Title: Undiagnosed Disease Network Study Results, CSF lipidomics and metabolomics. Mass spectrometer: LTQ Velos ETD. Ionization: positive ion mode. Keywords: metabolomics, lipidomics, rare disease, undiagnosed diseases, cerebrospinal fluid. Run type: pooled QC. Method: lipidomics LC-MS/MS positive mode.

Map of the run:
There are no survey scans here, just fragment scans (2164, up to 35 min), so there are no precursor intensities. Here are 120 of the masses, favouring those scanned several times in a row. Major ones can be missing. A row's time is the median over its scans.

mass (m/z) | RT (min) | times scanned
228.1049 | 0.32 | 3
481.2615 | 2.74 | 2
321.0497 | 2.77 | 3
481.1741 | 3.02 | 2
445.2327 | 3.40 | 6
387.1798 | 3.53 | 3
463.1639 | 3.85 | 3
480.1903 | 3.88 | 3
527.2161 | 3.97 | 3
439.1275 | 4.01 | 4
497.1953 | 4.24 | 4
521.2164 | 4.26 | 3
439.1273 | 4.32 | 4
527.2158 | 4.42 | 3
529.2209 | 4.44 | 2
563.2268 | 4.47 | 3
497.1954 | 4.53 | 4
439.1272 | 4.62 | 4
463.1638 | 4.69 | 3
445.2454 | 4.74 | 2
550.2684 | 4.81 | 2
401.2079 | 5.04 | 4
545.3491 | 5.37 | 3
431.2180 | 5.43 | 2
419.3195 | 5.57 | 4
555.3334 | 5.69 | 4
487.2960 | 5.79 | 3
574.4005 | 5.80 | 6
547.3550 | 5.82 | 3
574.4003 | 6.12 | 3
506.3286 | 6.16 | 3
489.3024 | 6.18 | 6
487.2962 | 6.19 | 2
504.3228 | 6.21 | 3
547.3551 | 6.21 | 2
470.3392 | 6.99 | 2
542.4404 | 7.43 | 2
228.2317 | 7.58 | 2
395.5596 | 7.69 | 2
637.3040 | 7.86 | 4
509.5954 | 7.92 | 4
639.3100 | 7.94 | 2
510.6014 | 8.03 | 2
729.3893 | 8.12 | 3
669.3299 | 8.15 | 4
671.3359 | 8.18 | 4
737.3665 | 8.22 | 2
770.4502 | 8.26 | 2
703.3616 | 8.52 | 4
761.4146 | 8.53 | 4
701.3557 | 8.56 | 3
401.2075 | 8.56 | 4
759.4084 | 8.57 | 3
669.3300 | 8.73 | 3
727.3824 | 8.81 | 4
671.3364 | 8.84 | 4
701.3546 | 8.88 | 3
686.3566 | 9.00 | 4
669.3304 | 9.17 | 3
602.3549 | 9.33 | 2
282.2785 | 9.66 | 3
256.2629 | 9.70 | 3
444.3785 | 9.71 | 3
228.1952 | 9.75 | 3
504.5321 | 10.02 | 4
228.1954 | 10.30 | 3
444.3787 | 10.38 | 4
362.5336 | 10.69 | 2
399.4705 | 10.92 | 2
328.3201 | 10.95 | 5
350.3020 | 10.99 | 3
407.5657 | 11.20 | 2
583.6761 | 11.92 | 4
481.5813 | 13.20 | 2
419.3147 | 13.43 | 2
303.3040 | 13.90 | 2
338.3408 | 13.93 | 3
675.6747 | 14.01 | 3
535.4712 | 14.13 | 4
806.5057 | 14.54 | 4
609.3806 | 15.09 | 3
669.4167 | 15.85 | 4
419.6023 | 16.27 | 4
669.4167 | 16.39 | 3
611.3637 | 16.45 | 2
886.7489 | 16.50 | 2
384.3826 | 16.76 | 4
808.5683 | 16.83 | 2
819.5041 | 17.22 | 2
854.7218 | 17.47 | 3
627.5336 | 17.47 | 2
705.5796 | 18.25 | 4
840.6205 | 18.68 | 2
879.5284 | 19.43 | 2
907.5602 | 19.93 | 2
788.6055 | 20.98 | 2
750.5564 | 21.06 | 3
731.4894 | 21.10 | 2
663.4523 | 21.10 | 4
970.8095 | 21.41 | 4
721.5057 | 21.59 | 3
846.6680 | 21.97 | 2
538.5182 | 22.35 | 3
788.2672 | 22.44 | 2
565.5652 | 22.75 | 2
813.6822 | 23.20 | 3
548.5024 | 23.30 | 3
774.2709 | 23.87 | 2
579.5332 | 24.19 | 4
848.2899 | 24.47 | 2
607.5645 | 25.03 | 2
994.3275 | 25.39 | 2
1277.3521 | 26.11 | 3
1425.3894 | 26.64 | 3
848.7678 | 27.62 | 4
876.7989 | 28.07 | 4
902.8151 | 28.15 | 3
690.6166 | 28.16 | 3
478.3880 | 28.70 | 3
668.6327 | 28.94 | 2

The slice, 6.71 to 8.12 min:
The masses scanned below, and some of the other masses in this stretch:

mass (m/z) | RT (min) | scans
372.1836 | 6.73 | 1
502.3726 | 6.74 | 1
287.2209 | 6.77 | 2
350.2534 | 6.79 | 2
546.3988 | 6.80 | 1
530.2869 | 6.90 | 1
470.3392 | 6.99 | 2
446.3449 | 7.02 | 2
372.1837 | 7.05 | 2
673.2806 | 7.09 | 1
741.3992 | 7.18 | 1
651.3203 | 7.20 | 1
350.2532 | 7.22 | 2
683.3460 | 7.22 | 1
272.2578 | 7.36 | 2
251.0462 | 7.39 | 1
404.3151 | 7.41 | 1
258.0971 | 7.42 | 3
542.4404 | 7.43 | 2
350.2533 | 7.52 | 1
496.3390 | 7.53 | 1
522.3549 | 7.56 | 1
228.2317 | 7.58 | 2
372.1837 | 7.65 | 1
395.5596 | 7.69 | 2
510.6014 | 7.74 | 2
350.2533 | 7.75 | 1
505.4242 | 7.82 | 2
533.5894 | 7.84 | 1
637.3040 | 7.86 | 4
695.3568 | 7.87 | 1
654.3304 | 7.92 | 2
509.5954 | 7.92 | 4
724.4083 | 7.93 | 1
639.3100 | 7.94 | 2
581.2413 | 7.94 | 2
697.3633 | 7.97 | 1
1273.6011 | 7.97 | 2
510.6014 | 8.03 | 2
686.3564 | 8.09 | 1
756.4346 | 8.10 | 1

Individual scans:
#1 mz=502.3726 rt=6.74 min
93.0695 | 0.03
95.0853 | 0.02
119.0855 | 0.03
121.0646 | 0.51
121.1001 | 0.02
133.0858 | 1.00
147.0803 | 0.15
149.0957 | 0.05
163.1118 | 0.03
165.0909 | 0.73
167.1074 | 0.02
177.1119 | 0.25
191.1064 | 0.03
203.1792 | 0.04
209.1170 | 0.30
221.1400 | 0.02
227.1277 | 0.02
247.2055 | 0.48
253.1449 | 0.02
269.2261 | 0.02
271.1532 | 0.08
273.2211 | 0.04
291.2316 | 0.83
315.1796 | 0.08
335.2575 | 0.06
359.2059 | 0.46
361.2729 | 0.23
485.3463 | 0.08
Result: Tentatively CCCCCCCCCc1ccc(OCCOCCOCCOCCOCCOCCO)cc1 or a related isomer (C27H48O7, [M+NH4]+). Likely class: Benzene and substituted derivatives.
Ranked candidates for C27H48O7 [M+NH4]+: 37% CCCCCCCCCc1ccc(OCCOCCOCCOCCOCCOCCO)cc1; 29% CCCCCCC(C)(C)c1ccc(OCCOCCOCCOCCOCCOCCO)cc1; 4% CCC(C)CCC(CC)c1ccc(OCCOCCOCCOCCOCCOCCO)cc1; 30% something else
Annotated peaks: 121.0646 C8H9O+; 147.0803 C10H11O+; 149.0957 C10H13O+; 165.0909 C10H13O2+; 203.1792 C15H23+; 209.1170 C12H17O3+; 247.2055 C17H27O+; 271.1532 C14H23O5+; 315.1796 C16H27O6+; 359.2059 C18H31O7+; 485.3463 C27H49O7+

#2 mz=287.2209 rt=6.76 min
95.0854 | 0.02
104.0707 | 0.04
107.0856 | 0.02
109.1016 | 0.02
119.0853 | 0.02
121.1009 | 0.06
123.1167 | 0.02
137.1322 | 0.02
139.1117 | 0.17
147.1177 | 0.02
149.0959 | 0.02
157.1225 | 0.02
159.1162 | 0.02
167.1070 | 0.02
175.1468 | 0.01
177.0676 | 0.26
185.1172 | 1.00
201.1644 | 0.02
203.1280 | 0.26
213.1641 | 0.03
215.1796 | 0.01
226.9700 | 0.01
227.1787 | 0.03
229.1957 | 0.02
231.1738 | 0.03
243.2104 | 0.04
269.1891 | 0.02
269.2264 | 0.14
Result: C16H31O4+; most likely C16H30O4 as [M+H]+. No structure assigned. Likely class: Fatty Acyls.
Ranked candidates for C16H30O4 [M+H]+: 24% Diisopropyl sebacate, CC(C)OC(=O)CCCCCCCCC(=O)OC(C)C; 76% something else
Annotated peaks: 121.1009 C9H13+; 139.1117 C9H15O+; 185.1172 C10H17O3+; 203.1280 C10H19O4+

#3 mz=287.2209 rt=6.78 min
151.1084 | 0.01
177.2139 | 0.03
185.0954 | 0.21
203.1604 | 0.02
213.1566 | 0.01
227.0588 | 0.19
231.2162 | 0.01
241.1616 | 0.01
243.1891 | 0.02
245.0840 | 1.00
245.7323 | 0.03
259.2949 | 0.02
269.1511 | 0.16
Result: Ion formula C16H31O4+; adduct and structure open. This scan alone may not settle the call. Some main peaks are unassigned, so the spectrum may be mixed.

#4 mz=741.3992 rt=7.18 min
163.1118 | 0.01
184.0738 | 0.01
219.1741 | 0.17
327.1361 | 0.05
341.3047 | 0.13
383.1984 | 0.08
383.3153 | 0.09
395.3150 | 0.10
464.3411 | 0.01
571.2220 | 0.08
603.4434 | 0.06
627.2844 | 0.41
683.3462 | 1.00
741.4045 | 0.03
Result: Formula candidates: C46H53N4O5+, score 0.08.

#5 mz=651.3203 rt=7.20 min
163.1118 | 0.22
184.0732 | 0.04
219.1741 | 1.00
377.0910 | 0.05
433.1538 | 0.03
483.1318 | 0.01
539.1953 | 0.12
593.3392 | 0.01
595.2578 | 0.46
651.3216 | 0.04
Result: Neutral losses: C4H8 to 595.2578. Formula candidates: C30H51O15+, score 0.89. Top candidate: [M+H]+ of C30H50O15. Under C30H51O15+: fragment formulas: 595.2578 C26H43O15+, 539.1953 C22H35O15+, 377.0910 C11H21O14+, 219.1741 C15H23O+, 163.1118 C11H15O+.

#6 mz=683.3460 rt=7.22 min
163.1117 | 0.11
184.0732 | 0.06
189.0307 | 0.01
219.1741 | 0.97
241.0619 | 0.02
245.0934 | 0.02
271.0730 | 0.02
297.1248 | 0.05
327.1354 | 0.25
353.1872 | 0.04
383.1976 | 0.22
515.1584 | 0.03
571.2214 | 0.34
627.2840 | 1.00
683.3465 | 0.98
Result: Neutral losses: C4H8 to 627.2840. Low-mass fragments fit 163.1117 C11H15O+. Formula candidates: C35H57O9P2+, score 0.31; C40H53NaO6P+, score 0.10.

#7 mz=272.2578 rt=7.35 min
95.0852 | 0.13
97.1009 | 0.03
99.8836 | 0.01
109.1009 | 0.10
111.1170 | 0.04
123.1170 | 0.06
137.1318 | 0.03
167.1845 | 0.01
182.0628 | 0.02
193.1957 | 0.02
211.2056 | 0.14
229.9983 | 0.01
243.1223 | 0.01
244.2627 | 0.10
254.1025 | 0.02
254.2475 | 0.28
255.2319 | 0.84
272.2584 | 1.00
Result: [M+H]+ of C16H33NO2. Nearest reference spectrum Myristoyl Ethanolamide, CCCCCCCCCCCCCC(=O)NCCO; the fit is partial, so an isomer is as likely. Lipid shorthand: NAE 14:0. Branching and double-bond position are not determined by this spectrum. Belongs to Organonitrogen compounds.
Annotated peaks: 95.0852 C7H11+; 97.1009 C7H13+; 109.1009 C8H13+; 111.1170 C8H15+; 123.1170 C9H15+; 211.2056 C14H27O+; 254.2475 C16H32NO+; 255.2319 C16H31O2+; 272.2584 C16H34NO2+ precursor

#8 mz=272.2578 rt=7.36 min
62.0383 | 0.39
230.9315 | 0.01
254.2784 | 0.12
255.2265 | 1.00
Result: Ion formula C16H34NO2+; adduct and structure open. Some main peaks are unassigned, so the spectrum may be mixed.

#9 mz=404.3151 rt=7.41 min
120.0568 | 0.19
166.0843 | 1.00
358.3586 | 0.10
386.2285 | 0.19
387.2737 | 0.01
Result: Best ion formula, uncertain: C25H42NO3+. Some main peaks are unassigned, so the spectrum may be mixed.

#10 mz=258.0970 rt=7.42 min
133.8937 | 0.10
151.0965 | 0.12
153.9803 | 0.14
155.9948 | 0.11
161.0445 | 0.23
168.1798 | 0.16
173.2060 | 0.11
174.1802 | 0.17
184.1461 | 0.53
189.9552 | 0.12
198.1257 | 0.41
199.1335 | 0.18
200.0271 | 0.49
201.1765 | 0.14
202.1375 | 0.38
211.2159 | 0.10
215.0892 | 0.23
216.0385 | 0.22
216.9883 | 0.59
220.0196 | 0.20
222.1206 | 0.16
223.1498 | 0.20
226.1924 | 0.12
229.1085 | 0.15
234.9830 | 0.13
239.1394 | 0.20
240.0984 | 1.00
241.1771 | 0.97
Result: Neutral losses: HCl to 222.1206. Low-mass fragments fit 161.0445 C6H9O5+.

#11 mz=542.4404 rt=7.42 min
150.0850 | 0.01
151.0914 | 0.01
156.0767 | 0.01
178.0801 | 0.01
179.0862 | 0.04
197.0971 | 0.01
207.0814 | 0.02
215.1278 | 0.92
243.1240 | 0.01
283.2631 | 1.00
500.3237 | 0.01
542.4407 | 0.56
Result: Formula candidates: C31H60NO6+, score 0.82. Under C31H60NO6+: fragments: 283.2631 C18H35O2+, 215.1278 C11H19O4+.

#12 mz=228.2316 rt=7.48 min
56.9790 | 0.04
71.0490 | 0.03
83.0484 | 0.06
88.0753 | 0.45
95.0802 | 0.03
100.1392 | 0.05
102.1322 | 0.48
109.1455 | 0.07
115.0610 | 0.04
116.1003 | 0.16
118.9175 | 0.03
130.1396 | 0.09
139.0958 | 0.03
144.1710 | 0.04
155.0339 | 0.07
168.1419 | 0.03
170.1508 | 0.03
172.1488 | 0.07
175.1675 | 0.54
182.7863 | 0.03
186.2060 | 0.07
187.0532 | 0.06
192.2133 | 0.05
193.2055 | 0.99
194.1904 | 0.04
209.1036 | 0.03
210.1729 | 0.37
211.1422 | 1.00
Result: Best ion formula, uncertain: C14H30NO+. This scan alone may not settle the call. Some main peaks are unassigned, so the spectrum may be mixed.

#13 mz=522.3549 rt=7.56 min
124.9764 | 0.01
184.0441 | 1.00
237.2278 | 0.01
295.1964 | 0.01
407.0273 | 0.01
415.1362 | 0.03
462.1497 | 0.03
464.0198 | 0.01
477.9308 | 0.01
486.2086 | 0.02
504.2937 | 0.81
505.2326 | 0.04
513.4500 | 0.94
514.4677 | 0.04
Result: Ion formula C26H53NO7P+; adduct and structure open. This scan alone may not settle the call. Some main peaks are unassigned, so the spectrum may be mixed.

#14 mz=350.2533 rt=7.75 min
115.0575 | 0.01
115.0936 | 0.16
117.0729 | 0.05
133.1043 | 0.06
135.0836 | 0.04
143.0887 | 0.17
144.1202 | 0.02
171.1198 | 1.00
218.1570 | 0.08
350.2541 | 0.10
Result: Formula candidates: C18H40NOS2+, score 0.12.

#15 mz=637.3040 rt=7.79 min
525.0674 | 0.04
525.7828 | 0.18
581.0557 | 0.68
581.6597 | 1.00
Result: Best ion formula, uncertain: C33H51O8P2+. This ion alone may not settle the call. Some main peaks are unassigned, so the spectrum may be mixed.

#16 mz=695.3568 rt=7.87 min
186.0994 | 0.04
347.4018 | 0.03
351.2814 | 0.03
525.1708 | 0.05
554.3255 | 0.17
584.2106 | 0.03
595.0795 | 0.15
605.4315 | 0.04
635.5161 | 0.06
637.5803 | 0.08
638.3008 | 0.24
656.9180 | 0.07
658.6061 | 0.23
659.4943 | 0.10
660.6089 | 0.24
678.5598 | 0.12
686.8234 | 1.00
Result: Best ion formula, uncertain: C35H57N2O8P2+. This ion alone may not settle the call. Some main peaks are unassigned, so the spectrum may be mixed.

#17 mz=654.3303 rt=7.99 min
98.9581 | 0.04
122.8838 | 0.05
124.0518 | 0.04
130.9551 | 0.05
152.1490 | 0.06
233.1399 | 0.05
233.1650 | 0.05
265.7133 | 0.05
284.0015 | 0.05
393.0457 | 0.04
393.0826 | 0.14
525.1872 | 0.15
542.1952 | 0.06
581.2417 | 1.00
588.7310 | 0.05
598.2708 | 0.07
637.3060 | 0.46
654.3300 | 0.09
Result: C33H54NO8P2+; most likely C33H50O8P2 as [M+NH4]+. No structure assigned. This scan alone may not settle the call.
Ranked candidates for C33H50O8P2 [M+NH4]+: 28% CC(C)(C)c1ccc(OP2(=O)OCC3(CO2)COP(=O)(Oc2ccc(C(C)(C)C)cc2C(C)(C)C)OC3)c(C(C)(C)C)c1; 72% something else
Annotated peaks: 581.2417 C29H43O8P2+; 637.3060 C33H51O8P2+; 654.3300 C33H54NO8P2+ precursor

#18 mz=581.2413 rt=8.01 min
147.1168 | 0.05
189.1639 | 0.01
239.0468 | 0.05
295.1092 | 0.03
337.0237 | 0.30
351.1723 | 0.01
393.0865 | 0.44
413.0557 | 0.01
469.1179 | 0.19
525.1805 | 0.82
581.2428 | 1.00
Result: Neutral losses: C4H8 to 525.1805. Low-mass fragments fit 147.1168 C11H15+. Formula candidates: C29H43O8P2+, score 0.25.

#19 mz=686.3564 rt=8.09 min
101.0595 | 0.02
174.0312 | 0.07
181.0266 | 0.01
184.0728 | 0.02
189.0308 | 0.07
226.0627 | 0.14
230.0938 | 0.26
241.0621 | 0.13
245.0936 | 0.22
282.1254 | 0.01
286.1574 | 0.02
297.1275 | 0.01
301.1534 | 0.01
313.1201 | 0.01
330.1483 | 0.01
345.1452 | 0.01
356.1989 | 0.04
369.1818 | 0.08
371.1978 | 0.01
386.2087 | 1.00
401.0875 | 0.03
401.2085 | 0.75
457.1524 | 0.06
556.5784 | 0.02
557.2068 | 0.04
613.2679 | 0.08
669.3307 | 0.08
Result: Unknown.

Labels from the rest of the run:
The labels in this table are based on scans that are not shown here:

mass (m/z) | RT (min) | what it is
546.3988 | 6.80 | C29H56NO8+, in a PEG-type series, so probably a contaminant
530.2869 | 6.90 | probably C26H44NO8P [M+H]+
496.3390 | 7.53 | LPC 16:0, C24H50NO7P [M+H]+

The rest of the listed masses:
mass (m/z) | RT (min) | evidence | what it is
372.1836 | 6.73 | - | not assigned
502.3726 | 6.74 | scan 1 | tentatively CCCCCCCCCc1ccc(OCCOCCOCCOCCOCCOCCO)cc1 or an isomer, C27H48O7 [M+NH4]+, usually a lab contaminant
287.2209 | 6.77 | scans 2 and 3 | probably C16H30O4 [M+H]+
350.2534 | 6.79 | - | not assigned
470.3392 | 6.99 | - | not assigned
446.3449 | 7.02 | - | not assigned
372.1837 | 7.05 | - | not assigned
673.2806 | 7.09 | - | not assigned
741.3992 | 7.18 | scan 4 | not assigned
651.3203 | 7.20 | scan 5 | not assigned
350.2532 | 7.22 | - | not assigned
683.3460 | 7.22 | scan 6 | not assigned
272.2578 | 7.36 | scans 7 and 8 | tentatively Myristoyl Ethanolamide or an isomer, C16H33NO2 [M+H]+
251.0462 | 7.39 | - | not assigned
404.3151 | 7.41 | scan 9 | tentatively C25H42NO3+ (the spectrum may be mixed)
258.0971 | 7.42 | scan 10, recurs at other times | not assigned (perhaps background, or a peak's tail)
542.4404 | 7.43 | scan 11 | not assigned
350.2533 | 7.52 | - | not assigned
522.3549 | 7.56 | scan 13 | probably C26H53NO7P+ (the spectrum may be mixed)
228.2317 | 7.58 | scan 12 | tentatively C14H30NO+ (the spectrum may be mixed)
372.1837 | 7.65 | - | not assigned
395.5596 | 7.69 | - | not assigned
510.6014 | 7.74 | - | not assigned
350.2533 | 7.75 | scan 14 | not assigned
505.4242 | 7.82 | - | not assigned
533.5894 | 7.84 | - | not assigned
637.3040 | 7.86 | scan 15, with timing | probably [M+H]+ of the molecule that gives 654.3304 (C33H50O8P2)
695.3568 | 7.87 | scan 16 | tentatively C35H57N2O8P2+ (the spectrum may be mixed)
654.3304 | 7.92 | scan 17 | probably C33H50O8P2 [M+NH4]+
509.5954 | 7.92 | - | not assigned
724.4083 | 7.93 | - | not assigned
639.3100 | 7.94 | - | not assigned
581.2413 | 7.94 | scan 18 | not assigned
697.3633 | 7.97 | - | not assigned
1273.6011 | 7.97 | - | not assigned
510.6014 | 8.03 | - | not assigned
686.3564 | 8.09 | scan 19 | not assigned
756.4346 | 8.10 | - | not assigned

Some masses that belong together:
- At 7.92 min, 2 masses probably come from one molecule, C33H50O8P2: 654.3304 [M+NH4]+ and 637.3040 [M+H]+.